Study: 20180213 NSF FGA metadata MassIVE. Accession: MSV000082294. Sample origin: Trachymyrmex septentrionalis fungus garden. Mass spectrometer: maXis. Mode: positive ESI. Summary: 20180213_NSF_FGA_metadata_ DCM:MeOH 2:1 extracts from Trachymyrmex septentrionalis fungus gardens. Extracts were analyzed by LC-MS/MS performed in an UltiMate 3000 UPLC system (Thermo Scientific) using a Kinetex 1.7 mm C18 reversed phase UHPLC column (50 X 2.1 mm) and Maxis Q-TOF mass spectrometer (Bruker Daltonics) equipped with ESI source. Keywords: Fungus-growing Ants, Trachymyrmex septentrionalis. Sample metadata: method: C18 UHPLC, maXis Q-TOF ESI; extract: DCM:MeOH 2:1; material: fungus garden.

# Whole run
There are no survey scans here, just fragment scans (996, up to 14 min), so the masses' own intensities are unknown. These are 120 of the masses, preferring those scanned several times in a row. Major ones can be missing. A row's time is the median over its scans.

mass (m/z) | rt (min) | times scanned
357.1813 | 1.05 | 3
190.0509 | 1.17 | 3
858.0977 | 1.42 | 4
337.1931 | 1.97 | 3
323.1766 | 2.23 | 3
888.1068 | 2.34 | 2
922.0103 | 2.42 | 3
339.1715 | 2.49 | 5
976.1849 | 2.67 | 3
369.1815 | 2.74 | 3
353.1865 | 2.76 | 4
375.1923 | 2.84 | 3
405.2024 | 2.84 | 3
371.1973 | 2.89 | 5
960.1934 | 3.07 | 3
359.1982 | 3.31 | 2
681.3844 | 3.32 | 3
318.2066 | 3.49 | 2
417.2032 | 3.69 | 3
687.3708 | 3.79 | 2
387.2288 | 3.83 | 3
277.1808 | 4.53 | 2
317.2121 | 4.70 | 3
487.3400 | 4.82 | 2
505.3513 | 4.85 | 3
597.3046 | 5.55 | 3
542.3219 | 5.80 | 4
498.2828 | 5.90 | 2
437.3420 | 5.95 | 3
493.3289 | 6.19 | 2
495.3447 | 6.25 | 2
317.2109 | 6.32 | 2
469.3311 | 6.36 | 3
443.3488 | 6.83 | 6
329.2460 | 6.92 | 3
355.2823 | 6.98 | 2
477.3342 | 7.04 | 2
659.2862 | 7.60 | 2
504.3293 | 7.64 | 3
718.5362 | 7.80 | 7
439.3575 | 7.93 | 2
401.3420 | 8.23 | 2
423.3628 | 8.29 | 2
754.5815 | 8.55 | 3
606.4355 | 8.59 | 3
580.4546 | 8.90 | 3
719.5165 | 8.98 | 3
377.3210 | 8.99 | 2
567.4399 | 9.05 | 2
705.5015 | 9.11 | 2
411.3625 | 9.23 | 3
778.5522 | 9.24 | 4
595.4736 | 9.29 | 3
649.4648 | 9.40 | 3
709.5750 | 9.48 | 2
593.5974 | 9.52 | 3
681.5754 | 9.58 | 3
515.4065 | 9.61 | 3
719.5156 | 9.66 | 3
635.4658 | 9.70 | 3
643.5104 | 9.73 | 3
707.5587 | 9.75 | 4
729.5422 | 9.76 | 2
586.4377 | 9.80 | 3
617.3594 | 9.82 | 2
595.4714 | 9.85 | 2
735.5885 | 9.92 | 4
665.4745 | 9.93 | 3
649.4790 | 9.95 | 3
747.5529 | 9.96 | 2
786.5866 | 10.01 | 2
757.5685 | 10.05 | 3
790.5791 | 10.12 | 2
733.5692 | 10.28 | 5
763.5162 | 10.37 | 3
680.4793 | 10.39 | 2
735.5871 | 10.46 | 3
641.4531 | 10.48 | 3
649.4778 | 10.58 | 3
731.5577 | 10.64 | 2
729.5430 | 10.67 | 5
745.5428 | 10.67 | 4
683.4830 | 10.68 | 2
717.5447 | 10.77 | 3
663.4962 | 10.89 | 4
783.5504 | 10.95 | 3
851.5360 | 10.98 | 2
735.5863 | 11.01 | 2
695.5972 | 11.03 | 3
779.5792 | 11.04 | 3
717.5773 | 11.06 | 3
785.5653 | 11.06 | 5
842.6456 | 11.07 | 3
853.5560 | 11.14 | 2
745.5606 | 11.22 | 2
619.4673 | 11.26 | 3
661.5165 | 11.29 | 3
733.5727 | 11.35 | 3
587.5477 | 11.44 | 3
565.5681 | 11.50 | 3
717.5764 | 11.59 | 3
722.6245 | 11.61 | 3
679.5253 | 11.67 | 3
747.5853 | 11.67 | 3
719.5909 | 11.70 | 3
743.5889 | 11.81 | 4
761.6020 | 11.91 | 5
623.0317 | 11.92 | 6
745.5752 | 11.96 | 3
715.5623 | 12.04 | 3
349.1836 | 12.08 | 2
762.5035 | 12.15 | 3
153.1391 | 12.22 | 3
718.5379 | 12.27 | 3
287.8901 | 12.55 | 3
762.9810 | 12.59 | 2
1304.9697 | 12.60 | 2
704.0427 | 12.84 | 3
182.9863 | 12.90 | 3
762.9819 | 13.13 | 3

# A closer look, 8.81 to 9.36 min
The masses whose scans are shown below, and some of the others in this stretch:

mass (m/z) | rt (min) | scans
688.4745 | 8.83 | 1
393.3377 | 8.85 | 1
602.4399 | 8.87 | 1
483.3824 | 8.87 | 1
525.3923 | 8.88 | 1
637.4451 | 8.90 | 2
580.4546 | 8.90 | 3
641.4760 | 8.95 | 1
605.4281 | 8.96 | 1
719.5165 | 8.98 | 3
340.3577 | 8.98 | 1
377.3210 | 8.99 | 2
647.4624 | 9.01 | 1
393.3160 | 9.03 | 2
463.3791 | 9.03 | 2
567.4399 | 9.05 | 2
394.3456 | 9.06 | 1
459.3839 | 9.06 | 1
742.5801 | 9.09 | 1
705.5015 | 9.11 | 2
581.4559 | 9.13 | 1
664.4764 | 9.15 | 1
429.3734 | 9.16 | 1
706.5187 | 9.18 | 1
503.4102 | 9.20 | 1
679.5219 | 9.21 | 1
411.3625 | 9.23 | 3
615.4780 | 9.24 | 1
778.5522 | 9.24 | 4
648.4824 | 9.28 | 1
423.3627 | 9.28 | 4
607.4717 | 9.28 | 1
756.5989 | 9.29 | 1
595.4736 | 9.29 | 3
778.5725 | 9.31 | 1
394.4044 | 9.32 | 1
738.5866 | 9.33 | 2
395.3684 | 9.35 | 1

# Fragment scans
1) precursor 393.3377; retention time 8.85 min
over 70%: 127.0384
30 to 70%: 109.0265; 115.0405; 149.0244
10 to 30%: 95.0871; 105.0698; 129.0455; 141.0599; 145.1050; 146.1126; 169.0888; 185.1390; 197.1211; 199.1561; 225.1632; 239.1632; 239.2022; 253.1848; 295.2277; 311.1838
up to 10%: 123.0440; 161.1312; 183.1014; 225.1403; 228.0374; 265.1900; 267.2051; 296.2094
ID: Tentative composition C25H45O3+. This scan alone may not settle the call.

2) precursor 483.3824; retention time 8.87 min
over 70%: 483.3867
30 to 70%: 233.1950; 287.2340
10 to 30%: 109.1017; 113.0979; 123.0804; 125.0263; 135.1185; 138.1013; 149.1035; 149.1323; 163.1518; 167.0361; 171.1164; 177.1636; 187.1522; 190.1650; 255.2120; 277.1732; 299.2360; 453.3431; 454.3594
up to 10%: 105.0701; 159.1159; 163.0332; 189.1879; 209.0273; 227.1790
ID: Tentative composition C32H51O3+.

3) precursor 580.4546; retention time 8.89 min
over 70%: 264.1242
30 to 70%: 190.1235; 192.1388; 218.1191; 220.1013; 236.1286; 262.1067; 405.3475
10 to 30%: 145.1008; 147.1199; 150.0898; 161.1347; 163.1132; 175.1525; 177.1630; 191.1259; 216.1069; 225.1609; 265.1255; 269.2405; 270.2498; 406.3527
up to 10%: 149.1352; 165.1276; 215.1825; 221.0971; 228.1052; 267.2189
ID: Tentative composition C34H62NO6+. This ion alone may not settle the call.
Annotated peaks:
- m/z 406.3527 C22H48NO5+
- m/z 264.1242 C14H18NO4+
- m/z 262.1067 C14H16NO4+
- m/z 236.1286 C13H18NO3+
- m/z 221.0971 C16H13O+
- m/z 192.1388 C12H18NO+
- m/z 190.1235 C12H16NO+
- m/z 177.1630 C13H21+
- m/z 165.1276 C11H17O+
- m/z 150.0898 C9H12NO+
- m/z 145.1008 C11H13+

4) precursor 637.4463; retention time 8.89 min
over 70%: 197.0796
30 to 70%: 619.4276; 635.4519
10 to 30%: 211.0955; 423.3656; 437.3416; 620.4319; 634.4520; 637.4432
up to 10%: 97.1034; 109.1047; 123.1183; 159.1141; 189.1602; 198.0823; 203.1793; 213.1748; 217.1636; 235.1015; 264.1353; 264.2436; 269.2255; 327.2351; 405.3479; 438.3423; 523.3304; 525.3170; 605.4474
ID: Tentative composition C40H61O6+.

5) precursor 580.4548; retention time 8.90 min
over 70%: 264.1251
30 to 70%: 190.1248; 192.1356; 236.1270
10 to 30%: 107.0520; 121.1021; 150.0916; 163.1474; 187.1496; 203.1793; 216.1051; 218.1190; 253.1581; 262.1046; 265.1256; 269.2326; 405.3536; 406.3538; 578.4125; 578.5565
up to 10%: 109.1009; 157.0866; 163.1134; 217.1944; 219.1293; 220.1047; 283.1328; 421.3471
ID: Tentative composition C34H62NO6+. This ion alone may not settle the call.

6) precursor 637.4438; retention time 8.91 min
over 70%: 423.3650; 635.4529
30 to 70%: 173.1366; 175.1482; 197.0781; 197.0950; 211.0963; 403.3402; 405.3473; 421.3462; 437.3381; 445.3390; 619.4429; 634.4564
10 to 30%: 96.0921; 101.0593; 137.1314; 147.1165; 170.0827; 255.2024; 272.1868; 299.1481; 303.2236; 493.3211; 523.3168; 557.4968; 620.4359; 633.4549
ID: Tentative composition C40H61O6+.

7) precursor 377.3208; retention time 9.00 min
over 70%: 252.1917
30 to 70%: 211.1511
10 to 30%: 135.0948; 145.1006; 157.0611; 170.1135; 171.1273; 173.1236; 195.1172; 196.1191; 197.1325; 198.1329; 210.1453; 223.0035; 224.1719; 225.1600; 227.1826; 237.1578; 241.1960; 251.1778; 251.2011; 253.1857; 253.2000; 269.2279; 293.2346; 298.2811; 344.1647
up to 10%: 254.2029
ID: Tentative composition C28H41+. Some main peaks are unassigned, so the spectrum may be mixed.

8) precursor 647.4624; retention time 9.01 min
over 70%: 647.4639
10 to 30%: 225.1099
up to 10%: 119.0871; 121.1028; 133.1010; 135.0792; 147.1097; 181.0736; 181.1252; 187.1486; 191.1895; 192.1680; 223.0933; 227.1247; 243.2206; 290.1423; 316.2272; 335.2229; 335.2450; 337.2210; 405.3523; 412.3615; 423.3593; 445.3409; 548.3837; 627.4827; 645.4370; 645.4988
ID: Fragments with one fitting formula: 133.1010 C10H13+. Formula candidates: C37H63N2O7+, score 0.08. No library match.

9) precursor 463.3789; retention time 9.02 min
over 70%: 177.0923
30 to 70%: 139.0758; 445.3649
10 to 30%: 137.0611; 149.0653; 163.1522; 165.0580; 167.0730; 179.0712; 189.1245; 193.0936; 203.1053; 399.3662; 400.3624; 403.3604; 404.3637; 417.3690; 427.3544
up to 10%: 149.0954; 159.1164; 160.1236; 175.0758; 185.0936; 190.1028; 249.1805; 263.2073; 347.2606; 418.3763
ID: Tentative composition C29H51O4+.

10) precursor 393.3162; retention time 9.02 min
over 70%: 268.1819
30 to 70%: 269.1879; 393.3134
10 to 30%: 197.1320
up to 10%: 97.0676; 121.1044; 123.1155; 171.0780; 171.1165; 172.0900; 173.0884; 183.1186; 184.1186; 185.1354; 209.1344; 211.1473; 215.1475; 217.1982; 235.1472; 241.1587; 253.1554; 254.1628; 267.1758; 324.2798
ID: Tentative composition C28H41O+. This scan alone may not settle the call.
Annotated peaks:
- m/z 393.3134 C28H41O+ precursor
- m/z 267.1758 C19H23O+
- m/z 241.1587 C17H21O+
- m/z 235.1472 C18H19+
- m/z 211.1473 C16H19+
- m/z 197.1320 C15H17+
- m/z 171.1165 C13H15+
- m/z 123.1155 C9H15+
Candidates for C28H44O3 [M+H-2H2O]+, with the chance of each:
- Ergosterol peroxide, CC(C)C(C)C=CC(C)C1CCC2C1(C)CCC1C23C=CC2(CC(O)CCC12C)OO3, p=0.24
- ergosta-7,9(11),22-trien-3beta,5beta,6beta-triol, CC(C)C(C)C=CC(C)C1CCC2C3=CC(O)C4(O)CC(O)CCC4(C)C3=CCC21C, p=0.05
- other, p=0.71

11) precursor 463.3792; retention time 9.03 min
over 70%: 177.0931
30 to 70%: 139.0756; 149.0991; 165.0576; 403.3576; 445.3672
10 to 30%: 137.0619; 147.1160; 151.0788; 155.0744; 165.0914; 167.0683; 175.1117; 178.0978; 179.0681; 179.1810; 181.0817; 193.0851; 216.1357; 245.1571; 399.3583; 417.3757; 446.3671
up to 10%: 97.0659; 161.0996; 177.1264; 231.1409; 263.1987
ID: Tentative composition C29H51O4+. Some main peaks are unassigned, so the spectrum may be mixed.

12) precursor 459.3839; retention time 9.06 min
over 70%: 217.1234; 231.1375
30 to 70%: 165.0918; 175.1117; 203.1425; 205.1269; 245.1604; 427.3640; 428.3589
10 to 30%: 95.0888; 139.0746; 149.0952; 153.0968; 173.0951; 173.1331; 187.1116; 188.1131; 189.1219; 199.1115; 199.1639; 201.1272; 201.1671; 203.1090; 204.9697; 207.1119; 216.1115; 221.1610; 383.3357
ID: Tentative composition C30H51O3+. Some main peaks are unassigned, so the spectrum may be mixed.

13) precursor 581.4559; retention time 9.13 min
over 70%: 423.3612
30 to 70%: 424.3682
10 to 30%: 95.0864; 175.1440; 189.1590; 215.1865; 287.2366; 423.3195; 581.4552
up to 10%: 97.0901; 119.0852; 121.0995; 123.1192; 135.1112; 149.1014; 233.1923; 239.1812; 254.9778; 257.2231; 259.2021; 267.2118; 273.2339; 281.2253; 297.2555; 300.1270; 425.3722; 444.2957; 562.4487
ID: Tentative composition C38H61O4+.
Annotated peaks:
- m/z 581.4552 C38H61O4+ precursor
- m/z 423.3612 C30H47O+
- m/z 297.2555 C22H33+
- m/z 287.2366 C20H31O+
- m/z 281.2253 C21H29+
- m/z 267.2118 C20H27+
- m/z 119.0852 C9H11+
- m/z 95.0864 C7H11+

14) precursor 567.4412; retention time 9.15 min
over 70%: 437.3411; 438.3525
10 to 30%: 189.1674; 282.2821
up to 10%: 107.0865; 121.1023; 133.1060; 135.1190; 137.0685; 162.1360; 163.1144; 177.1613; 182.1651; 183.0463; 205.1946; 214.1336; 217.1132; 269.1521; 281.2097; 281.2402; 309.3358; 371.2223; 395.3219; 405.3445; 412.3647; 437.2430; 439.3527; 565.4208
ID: Tentative composition C37H59O4+.

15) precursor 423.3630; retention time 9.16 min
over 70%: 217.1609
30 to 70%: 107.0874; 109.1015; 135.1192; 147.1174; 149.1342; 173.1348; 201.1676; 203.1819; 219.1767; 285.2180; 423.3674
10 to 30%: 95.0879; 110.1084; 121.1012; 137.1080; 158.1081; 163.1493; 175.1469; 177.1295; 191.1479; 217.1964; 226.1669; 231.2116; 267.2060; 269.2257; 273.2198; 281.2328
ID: Fragments with one fitting formula: 147.1174 C11H15+, 137.1080 C8H13N2+, 121.1012 C9H13+, 109.1015 C8H13+. Formula: undetermined. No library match.

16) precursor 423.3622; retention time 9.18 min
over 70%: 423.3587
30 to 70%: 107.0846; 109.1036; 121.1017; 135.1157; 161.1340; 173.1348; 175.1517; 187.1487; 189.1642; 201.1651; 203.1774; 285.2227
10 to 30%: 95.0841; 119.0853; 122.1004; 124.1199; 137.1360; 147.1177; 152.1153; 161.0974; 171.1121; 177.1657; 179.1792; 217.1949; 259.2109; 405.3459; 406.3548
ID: Tentative composition C30H47O+.

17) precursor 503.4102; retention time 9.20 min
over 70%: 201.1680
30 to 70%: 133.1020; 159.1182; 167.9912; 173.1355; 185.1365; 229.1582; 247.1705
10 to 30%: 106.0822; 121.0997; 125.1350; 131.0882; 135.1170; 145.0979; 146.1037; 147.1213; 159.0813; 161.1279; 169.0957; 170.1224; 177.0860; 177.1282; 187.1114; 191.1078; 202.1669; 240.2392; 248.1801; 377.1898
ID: Tentative composition C32H55O4+. Some main peaks are unassigned, so the spectrum may be mixed.

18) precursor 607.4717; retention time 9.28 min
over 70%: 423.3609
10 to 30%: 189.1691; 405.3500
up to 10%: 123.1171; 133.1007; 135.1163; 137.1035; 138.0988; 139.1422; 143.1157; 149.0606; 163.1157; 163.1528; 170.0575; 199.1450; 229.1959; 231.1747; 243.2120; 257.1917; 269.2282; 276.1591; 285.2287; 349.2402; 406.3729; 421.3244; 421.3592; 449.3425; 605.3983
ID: Tentative composition C40H63O4+.
Annotated peaks:
- m/z 449.3425 C31H45O2+
- m/z 423.3609 C30H47O+
- m/z 405.3500 C30H45+
- m/z 243.2120 C18H27+
- m/z 231.1747 C16H23O+
- m/z 229.1959 C17H25+
- m/z 149.0606 C9H9O2+
- m/z 135.1163 C10H15+
- m/z 133.1007 C10H13+
- m/z 123.1171 C9H15+

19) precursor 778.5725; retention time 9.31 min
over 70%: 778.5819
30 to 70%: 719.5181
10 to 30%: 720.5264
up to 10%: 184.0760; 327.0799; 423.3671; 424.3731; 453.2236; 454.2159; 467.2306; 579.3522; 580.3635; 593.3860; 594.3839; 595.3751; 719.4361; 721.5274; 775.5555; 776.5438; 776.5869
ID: Composition C43H81NNaO9+; not identified further. This ion alone may not settle the call.

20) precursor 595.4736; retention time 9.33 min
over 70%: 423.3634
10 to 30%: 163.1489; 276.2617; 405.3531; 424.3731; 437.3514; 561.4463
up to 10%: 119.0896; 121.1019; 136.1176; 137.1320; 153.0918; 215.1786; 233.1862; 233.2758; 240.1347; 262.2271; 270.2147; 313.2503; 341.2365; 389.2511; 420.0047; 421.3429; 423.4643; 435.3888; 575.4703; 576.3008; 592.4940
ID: Fragments with one fitting formula: 163.1489 C12H19+, 137.1320 C10H17+, 121.1019 C9H13+. Formula: undetermined. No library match.

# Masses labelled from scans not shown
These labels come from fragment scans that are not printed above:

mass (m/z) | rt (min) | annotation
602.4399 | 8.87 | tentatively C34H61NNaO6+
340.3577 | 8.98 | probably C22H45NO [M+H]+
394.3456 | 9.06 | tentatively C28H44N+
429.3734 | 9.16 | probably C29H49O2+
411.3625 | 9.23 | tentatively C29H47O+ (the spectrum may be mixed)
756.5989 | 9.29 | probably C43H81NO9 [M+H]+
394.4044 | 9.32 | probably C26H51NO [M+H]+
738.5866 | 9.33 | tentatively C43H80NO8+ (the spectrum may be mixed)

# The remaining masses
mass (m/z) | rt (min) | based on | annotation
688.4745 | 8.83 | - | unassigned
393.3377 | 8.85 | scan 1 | tentatively C25H45O3+
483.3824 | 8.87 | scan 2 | tentatively C32H51O3+
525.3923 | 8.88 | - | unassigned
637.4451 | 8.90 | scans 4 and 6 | tentatively C40H61O6+
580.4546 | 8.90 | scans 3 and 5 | tentatively C34H62NO6+
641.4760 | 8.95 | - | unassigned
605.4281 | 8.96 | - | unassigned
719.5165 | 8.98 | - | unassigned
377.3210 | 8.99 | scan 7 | tentatively C28H41+ (the spectrum may be mixed)
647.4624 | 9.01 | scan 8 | unassigned
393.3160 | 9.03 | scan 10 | tentatively C28H41O+
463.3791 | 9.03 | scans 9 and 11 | tentatively C29H51O4+
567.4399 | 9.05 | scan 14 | tentatively C37H59O4+
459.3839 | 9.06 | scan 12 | tentatively C30H51O3+ (the spectrum may be mixed)
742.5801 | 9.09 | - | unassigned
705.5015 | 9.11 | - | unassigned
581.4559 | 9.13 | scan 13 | tentatively C38H61O4+
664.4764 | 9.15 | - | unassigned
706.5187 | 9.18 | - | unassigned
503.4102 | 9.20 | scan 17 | tentatively C32H55O4+ (the spectrum may be mixed)
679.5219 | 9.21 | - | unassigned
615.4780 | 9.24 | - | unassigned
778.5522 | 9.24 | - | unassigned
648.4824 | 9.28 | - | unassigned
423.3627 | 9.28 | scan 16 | tentatively C30H47O+
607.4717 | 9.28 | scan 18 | tentatively C40H63O4+
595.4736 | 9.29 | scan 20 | unassigned
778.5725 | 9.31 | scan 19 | probably C43H81NNaO9+
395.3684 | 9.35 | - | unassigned